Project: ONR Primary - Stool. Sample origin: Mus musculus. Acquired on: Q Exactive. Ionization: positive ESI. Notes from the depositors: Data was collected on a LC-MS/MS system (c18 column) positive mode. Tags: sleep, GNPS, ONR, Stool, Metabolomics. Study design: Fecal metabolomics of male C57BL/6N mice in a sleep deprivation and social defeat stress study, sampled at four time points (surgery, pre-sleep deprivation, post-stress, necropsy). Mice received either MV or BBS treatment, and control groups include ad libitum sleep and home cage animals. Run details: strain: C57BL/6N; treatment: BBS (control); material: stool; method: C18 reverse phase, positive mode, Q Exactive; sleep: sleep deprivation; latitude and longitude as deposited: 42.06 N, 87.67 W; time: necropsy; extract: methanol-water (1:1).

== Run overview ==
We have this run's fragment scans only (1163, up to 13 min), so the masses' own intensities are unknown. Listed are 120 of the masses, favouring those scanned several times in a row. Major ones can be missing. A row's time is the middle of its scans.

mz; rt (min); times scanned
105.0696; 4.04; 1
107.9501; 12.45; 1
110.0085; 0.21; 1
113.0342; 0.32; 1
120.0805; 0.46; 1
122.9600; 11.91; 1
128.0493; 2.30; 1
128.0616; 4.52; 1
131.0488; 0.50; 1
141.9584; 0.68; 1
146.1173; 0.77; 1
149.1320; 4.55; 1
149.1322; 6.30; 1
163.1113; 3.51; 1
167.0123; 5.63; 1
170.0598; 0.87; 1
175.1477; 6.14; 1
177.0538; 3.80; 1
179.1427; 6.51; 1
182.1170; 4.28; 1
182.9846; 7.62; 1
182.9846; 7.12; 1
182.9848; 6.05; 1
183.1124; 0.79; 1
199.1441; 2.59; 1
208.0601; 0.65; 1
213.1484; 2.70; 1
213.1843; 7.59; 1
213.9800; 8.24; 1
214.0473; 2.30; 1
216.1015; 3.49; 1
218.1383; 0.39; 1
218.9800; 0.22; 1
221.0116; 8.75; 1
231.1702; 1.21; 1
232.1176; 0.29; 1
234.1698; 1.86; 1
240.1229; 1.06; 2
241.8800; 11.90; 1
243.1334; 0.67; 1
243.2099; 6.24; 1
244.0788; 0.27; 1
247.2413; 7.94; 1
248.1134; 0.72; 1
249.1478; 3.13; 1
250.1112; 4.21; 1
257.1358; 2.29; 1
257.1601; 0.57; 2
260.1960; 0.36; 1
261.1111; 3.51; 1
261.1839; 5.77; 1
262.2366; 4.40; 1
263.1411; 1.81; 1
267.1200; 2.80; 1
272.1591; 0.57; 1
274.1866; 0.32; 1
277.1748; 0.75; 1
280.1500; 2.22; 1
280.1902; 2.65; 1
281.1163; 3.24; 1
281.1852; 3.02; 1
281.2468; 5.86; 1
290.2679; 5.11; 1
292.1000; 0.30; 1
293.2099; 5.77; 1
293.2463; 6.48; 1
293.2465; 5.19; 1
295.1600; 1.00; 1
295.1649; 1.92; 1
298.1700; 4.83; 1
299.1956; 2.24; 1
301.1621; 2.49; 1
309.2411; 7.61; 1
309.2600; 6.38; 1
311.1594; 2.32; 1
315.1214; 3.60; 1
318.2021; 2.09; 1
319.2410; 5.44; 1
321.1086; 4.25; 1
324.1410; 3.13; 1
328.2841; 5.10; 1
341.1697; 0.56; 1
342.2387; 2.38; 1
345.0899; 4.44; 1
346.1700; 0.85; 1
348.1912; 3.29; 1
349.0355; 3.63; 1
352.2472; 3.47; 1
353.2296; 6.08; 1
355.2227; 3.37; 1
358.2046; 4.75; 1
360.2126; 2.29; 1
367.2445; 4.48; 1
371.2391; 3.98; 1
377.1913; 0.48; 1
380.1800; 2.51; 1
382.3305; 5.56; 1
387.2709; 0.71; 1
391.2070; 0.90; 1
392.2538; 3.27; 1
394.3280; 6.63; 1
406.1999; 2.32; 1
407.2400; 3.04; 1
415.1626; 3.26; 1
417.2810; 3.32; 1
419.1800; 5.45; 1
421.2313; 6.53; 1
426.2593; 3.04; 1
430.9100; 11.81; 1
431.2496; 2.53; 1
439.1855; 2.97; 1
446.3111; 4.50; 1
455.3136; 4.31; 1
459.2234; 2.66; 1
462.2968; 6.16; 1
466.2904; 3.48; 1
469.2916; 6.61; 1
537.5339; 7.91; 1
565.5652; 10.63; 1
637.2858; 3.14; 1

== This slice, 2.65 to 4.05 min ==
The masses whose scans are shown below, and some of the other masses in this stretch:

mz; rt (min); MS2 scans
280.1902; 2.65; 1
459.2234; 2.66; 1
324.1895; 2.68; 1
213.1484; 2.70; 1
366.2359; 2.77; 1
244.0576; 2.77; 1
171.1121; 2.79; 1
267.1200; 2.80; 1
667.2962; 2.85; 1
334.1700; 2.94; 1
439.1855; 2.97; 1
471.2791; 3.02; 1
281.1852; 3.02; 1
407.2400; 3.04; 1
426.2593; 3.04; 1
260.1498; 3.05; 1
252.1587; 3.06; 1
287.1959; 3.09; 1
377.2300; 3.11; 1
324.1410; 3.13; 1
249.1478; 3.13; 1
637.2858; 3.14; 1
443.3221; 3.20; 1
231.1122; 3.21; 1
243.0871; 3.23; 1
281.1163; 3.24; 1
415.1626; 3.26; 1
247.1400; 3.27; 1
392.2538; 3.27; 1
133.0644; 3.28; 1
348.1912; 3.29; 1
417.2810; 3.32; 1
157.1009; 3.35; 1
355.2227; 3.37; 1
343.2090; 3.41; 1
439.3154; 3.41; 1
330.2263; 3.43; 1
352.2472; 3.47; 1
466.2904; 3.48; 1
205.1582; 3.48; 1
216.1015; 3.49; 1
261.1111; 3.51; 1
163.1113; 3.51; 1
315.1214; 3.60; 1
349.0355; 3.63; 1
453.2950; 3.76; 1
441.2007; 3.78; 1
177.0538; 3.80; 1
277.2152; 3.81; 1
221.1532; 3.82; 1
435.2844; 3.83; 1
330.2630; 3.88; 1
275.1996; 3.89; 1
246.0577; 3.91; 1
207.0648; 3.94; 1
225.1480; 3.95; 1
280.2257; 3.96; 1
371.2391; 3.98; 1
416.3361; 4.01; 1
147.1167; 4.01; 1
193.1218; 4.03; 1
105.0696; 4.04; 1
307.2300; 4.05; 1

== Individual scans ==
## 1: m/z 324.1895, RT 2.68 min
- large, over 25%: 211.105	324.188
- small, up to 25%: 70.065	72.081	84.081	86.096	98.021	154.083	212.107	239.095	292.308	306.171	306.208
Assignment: C14H27N3NaO4+; most likely C14H27N3O4 as [M+Na]+. No structure assigned.
Peak formulas, by exact mass: 84.081: C5H10N+ | 86.096: C5H12N+ | 154.083: C6H13NNaO2+ | 211.105: C8H16N2NaO3+ | 324.188: precursor

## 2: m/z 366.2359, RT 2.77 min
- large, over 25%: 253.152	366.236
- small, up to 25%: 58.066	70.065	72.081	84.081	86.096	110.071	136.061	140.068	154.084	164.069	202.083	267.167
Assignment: C17H33N3NaO4+; most likely C17H33N3O4 as [M+Na]+. No structure assigned.
Peak formulas, by exact mass: 58.066: C3H8N+ | 70.065: C4H8N+ | 72.081: C4H10N+ | 84.081: C5H10N+ | 86.096: C5H12N+ | 110.071: C5H8N3+ | 140.068: C5H11NNaO2+ | 154.084: C6H13NNaO2+ | 164.069: C7H11NNaO2+ | 253.152: C11H22N2NaO3+ | 267.167: C12H24N2NaO3+ | 366.236: precursor

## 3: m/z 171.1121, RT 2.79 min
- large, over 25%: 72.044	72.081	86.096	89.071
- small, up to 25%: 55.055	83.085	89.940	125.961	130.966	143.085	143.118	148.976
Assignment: C8H15N2O2+; most likely C8H14N2O2 as [M+H]+. No structure assigned.
Ranked candidates for C8H14N2O2 [M+H]+: 2-methyl-5-propan-2-yl-2,5-dihydropyrazine-3,6-diol, CC1N=C(O)C(C(C)C)N=C1O (6%) | 3-(2-methylpropyl)piperazine-2,5-dione, CC(C)CC1NC(=O)CNC1=O (4%) | something else (90%)
Peak formulas, by exact mass: 55.055: C4H7+ | 72.044: C3H6NO+ | 72.081: C4H10N+ | 83.085: C6H11+ | 86.096: C5H12N+ | 89.071: C3H9N2O+ | 143.118: C7H15N2O+

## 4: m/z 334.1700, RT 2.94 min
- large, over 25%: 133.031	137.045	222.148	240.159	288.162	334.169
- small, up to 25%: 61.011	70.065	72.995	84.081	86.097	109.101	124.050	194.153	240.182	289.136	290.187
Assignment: By mass alone: 137.045 C5H5N4O+, 86.097 C5H12N+, 70.065 C4H8N+.

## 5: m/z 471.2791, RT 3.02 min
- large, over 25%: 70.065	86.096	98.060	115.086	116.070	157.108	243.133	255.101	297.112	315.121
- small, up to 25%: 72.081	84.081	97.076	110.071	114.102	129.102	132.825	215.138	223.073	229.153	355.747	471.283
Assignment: Ion formula probably C22H39N4O7+.
Peak formulas, by exact mass: 70.065: C4H8N+ | 72.081: C4H10N+ | 84.081: C5H10N+ | 86.096: C5H12N+ | 97.076: C5H9N2+ | 98.060: C5H8NO+ | 110.071: C5H8N3+ | 114.102: C5H12N3+ | 115.086: C5H11N2O+ | 116.070: C5H10NO2+ | 129.102: C6H13N2O+ | 157.108: C6H13N4O+ | 215.138: C10H19N2O3+ | 229.153: C11H21N2O3+ | 243.133: C11H19N2O4+ | 255.101: C16H15O3+ | 471.283: precursor

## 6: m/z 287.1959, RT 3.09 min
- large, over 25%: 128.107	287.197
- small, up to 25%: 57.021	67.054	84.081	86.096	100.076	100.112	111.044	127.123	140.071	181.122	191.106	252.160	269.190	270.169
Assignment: C14H27N2O4+; most likely C14H26N2O4 as [M+H]+. No structure assigned.
Ranked candidates for C14H26N2O4 [M+H]+: CC(=O)NCCCCCNC(=O)CCCCCC(=O)O (in silico) (10%) | something else (90%)
Peak formulas, by exact mass: 67.054: C5H7+ | 84.081: C5H10N+ | 86.096: C5H12N+ | 100.076: C5H10NO+ | 100.112: C6H14N+ | 111.044: C6H7O2+ | 127.123: C7H15N2+ | 128.107: C7H14NO+ | 140.071: C7H10NO2+ | 181.122: C11H17O2+ | 191.106: C12H15O2+ | 270.169: C14H24NO4+ | 287.197: precursor

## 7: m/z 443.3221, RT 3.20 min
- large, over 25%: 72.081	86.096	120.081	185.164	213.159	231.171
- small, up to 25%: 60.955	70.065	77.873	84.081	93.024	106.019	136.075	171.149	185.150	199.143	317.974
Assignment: C22H43N4O5+; most likely C22H42N4O5 as [M+H]+. No structure assigned. Class: Polypeptides.
Peak formulas, by exact mass: 70.065: C4H8N+ | 72.081: C4H10N+ | 84.081: C5H10N+ | 86.096: C5H12N+ | 120.081: C8H10N+ | 136.075: C8H10NO+ | 171.149: C9H19N2O+ | 185.164: C10H21N2O+ | 199.143: C10H19N2O2+ | 213.159: C11H21N2O2+ | 231.171: C11H23N2O3+

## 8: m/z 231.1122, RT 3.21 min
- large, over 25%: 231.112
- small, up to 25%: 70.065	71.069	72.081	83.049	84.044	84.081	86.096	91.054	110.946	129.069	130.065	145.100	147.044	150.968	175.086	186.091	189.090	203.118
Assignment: Composition C13H15N2O2+; not identified further. Class: Carboxylic acids and derivatives.
Peak formulas, by exact mass: 70.065: C4H8N+ | 72.081: C4H10N+ | 83.049: C5H7O+ | 84.044: C4H6NO+ | 84.081: C5H10N+ | 91.054: C7H7+ | 129.069: C10H9+ | 130.065: C9H8N+ | 145.100: C11H13+ | 147.044: C9H7O2+ | 175.086: C10H11N2O+ | 186.091: C12H12NO+ | 189.090: C12H13O2+ | 203.118: C12H15N2O+ | 231.112: precursor

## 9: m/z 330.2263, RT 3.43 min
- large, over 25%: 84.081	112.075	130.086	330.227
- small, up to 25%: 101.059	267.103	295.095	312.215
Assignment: C17H32NO5+; most likely C17H31NO5 as [M+H]+. No structure assigned.
Peak formulas, by exact mass: 84.081: C5H10N+ | 101.059: C5H9O2+ | 112.075: C6H10NO+ | 130.086: C6H12NO2+ | 330.227: precursor

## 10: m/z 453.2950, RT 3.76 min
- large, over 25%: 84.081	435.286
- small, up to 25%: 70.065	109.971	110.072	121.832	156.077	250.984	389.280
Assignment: Level 4: C24H40N2O6 | [M+H]+.
Peak formulas, by exact mass: 70.065: C4H8N+ | 84.081: C5H10N+ | 389.280: C23H37N2O3+ | 435.286: C24H39N2O5+

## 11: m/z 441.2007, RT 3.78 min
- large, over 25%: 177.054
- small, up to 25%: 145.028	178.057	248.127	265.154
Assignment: C24H28N2O6, seen as [M+H]+. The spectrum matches Diferuloyl putrescine, COc1cc(C=CC(=O)NCCCCNC(=O)C=Cc2ccc(O)c(OC)c2)ccc1O (MSI level 2). Compound class: Benzenoids / Phenols.
Peak formulas, by exact mass: 145.028: C9H5O2+ | 177.054: C10H9O3+ feruloyl acylium | 248.127: C14H18NO3+ (*CCCCNC(=O)C=Cc1ccc(O)c(OC)c1) | 265.154: C14H21N2O3+ (*NCCCCNC(=O)C=Cc1ccc(O)c(OC)c1)

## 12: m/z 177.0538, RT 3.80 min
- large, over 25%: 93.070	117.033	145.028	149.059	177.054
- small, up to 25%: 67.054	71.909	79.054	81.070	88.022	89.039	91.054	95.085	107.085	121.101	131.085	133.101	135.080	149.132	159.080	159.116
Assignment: C10H9O3+; most likely C10H8O3 as [M+H]+. No structure assigned.
Peak formulas, by exact mass: 79.054: C6H7+ | 89.039: C7H5+ | 91.054: C7H7+ | 93.070: C7H9+ | 117.033: C8H5O+ | 145.028: C9H5O2+ | 149.059: C9H9O2+ | 177.054: precursor

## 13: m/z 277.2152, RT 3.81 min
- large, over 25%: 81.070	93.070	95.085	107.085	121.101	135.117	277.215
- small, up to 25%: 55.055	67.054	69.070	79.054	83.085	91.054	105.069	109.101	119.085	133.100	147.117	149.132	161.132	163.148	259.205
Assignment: Composition C18H29O2+; not identified further.
Peak formulas, by exact mass: 55.055: C4H7+ | 67.054: C5H7+ | 69.070: C5H9+ | 79.054: C6H7+ | 81.070: C6H9+ | 83.085: C6H11+ | 91.054: C7H7+ | 93.070: C7H9+ | 95.085: C7H11+ | 105.069: C8H9+ | 107.085: C8H11+ | 109.101: C8H13+ | 119.085: C9H11+ | 121.101: C9H13+ | 133.100: C10H13+ | 135.117: C10H15+ | 147.117: C11H15+ | 149.132: C11H17+ | 161.132: C12H17+ | 163.148: C12H19+ | 259.205: C18H27O+ | 277.215: precursor

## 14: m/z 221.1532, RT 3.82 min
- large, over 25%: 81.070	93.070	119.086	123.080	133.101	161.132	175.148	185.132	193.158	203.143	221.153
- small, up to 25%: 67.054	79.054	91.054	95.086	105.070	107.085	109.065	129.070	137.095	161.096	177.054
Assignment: Composition C14H21O2+; not identified further.
Peak formulas, by exact mass: 67.054: C5H7+ | 79.054: C6H7+ | 81.070: C6H9+ | 91.054: C7H7+ | 93.070: C7H9+ | 95.086: C7H11+ | 105.070: C8H9+ | 107.085: C8H11+ | 109.065: C7H9O+ | 119.086: C9H11+ | 123.080: C8H11O+ | 133.101: C10H13+ | 137.095: C9H13O+ | 161.096: C11H13O+ | 161.132: C12H17+ | 175.148: C13H19+ | 185.132: C14H17+ | 193.158: C13H21O+ | 203.143: C14H19O+ | 221.153: precursor

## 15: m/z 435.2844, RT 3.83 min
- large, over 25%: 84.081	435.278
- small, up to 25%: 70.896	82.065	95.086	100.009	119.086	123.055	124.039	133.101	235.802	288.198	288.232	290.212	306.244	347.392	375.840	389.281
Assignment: Elutes with scan 10, and the two masses fit one molecule, C24H40N2O6, as [M+H]+ there and [M+H-H2O]+ here. So this ion is probably C24H39N2O5+.
Peak formulas, by exact mass: 82.065: C5H8N+ | 84.081: C5H10N+ | 95.086: C7H11+ | 119.086: C9H11+ | 123.055: C6H7N2O+ | 124.039: C6H6NO2+ | 133.101: C10H13+ | 288.232: C19H30NO+ | 389.281: C23H37N2O3+

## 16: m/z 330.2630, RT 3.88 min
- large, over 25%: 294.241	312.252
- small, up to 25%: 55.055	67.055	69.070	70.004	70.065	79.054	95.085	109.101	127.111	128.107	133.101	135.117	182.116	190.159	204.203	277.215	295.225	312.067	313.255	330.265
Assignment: Composition C18H36NO4+; not identified further.
Peak formulas, by exact mass: 55.055: C4H7+ | 67.055: C5H7+ | 95.085: C7H11+ | 109.101: C8H13+ | 127.111: C8H15O+ | 128.107: C7H14NO+ | 135.117: C10H15+ | 277.215: C18H29O2+ | 295.225: C18H31O3+ | 312.252: C18H34NO3+ | 330.265: precursor

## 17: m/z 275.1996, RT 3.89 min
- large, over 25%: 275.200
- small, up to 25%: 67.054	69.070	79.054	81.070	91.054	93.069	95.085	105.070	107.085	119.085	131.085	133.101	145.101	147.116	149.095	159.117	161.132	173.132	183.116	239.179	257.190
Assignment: Composition C18H27O2+; not identified further. Class: Fatty Acyls.
Peak formulas, by exact mass: 67.054: C5H7+ | 69.070: C5H9+ | 79.054: C6H7+ | 81.070: C6H9+ | 91.054: C7H7+ | 93.069: C7H9+ | 95.085: C7H11+ | 105.070: C8H9+ | 107.085: C8H11+ | 119.085: C9H11+ | 131.085: C10H11+ | 133.101: C10H13+ | 145.101: C11H13+ | 147.116: C11H15+ | 149.095: C10H13O+ | 159.117: C12H15+ | 161.132: C12H17+ | 173.132: C13H17+ | 239.179: C18H23+ | 257.190: C18H25O+ | 275.200: precursor

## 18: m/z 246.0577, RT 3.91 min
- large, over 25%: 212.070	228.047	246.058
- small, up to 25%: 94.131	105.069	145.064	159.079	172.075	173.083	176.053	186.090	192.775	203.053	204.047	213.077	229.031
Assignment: C13H12NO2S+; most likely C13H11NO2S as [M+H]+. No structure assigned.
Peak formulas, by exact mass: 105.069: C8H9+ | 145.064: C10H9O+ | 159.079: C11H11O+ | 172.075: C11H10NO+ | 173.083: C11H11NO+• | 176.053: C10H10NS+ | 186.090: C12H12NO+ | 203.053: C12H11OS+ | 204.047: C11H10NOS+ | 212.070: C13H10NO2+ | 228.047: C13H10NOS+ | 229.031: C13H9O2S+ | 246.058: precursor

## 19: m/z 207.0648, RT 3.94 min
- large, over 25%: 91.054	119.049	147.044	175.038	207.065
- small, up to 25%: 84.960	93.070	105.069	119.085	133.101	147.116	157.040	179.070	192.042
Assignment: Putatively Sinapic acid (C11H12O5, [M+H-H2O]+): COc1cc(C=CC(=O)O)cc(OC)c1O. Compound class: Cinnamic acids and derivatives.
Peak formulas, by exact mass: 91.054: C7H7+ benzyl/tropylium | 119.049: C8H7O+ | 147.044: C9H7O2+ coumaroyl acylium | 175.038: C10H7O3+ | 179.070: C10H11O3+ | 207.065: precursor

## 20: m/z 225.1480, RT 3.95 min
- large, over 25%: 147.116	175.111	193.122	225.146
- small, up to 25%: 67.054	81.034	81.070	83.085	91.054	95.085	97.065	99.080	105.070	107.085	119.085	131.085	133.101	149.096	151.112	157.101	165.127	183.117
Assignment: C13H21O3+; most likely C13H20O3 as [M+H]+. No structure assigned.
Ranked candidates for C13H20O3 [M+H]+: Methyl jasmonate, CCC=CCC1C(=O)CCC1CC(=O)OC (7%) | methyl 7-(5-oxocyclopenten-1-yl)heptanoate, COC(=O)CCCCCCC1=CCCC1=O (7%) | something else (86%)
Peak formulas, by exact mass: 67.054: C5H7+ | 81.034: C5H5O+ | 81.070: C6H9+ | 83.085: C6H11+ | 91.054: C7H7+ | 95.085: C7H11+ | 97.065: C6H9O+ | 99.080: C6H11O+ | 105.070: C8H9+ | 107.085: C8H11+ | 119.085: C9H11+ | 131.085: C10H11+ | 133.101: C10H13+ | 147.116: C11H15+ | 149.096: C10H13O+ | 151.112: C10H15O+ | 157.101: C12H13+ | 165.127: C11H17O+ | 175.111: C12H15O+ | 193.122: C12H17O2+ | 225.146: precursor

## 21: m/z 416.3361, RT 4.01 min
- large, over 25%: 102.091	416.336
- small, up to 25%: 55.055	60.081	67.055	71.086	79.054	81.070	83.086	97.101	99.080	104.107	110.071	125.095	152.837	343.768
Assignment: Ion formula probably C23H46NO5+.
Peak formulas, by exact mass: 60.081: C3H10N+ | 67.055: C5H7+ | 71.086: C5H11+ | 81.070: C6H9+ | 97.101: C7H13+ | 102.091: C5H12NO+ | 104.107: C5H14NO+ | 125.095: C8H13O+ | 416.336: precursor

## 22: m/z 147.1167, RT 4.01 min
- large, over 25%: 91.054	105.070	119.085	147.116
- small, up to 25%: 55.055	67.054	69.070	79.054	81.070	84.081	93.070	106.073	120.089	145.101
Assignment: Composition C11H15+; not identified further.
Peak formulas, by exact mass: 67.054: C5H7+ | 69.070: C5H9+ | 79.054: C6H7+ | 81.070: C6H9+ | 91.054: C7H7+ | 93.070: C7H9+ | 105.070: C8H9+ | 119.085: C9H11+ | 147.116: precursor

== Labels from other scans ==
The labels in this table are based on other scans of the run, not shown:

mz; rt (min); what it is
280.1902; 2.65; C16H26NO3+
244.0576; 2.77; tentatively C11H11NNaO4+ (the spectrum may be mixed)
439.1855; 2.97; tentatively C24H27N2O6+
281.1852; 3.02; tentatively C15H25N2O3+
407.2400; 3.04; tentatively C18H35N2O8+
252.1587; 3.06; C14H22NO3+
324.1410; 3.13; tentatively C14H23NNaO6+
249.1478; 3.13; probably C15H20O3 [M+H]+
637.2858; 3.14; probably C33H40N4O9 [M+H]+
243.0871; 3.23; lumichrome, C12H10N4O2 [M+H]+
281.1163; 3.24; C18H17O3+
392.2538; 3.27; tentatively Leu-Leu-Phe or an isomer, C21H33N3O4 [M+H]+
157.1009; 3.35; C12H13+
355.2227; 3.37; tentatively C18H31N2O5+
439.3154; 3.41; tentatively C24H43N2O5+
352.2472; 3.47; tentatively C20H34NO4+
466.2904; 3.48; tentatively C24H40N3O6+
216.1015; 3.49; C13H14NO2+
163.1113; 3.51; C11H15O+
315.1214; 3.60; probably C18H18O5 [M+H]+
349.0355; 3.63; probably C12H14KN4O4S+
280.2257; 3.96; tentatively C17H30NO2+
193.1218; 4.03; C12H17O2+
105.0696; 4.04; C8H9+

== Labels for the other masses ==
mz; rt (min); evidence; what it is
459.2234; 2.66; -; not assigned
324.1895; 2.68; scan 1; probably C14H27N3O4 [M+Na]+
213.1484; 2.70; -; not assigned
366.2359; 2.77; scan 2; probably C17H33N3O4 [M+Na]+
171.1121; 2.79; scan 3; probably C8H14N2O2 [M+H]+
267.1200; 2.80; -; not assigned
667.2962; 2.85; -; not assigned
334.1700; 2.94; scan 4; not assigned
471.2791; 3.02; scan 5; tentatively C22H39N4O7+
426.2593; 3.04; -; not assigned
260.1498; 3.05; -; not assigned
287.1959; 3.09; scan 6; probably C14H26N2O4 [M+H]+
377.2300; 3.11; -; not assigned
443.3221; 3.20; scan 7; probably C22H42N4O5 [M+H]+
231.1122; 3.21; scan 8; C13H15N2O2+
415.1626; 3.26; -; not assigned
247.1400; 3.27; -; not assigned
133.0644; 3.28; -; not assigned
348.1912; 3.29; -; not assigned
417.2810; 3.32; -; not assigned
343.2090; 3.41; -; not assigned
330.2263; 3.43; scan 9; probably C17H31NO5 [M+H]+
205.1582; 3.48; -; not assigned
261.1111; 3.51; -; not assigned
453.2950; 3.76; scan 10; probably C24H40N2O6 [M+H]+
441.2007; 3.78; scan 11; putatively Diferuloyl putrescine, C24H28N2O6 [M+H]+
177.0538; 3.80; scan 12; probably C10H8O3 [M+H]+
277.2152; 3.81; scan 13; C18H29O2+
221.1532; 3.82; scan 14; C14H21O2+
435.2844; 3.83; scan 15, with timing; probably [M+H-H2O]+ of the molecule that gives 453.2950 (C24H40N2O6)
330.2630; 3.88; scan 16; C18H36NO4+
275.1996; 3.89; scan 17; C18H27O2+
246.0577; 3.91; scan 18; probably C13H11NO2S [M+H]+
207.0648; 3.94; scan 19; putatively Sinapic acid, C11H12O5 [M+H-H2O]+
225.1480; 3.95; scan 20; probably C13H20O3 [M+H]+
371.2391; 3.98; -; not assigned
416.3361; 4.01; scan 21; tentatively C23H46NO5+
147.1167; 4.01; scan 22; C11H15+
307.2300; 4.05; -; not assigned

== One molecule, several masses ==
- At 3.76 min, 2 masses probably come from one molecule, C24H40N2O6: 453.2950 [M+H]+ and 435.2844 [M+H-H2O]+.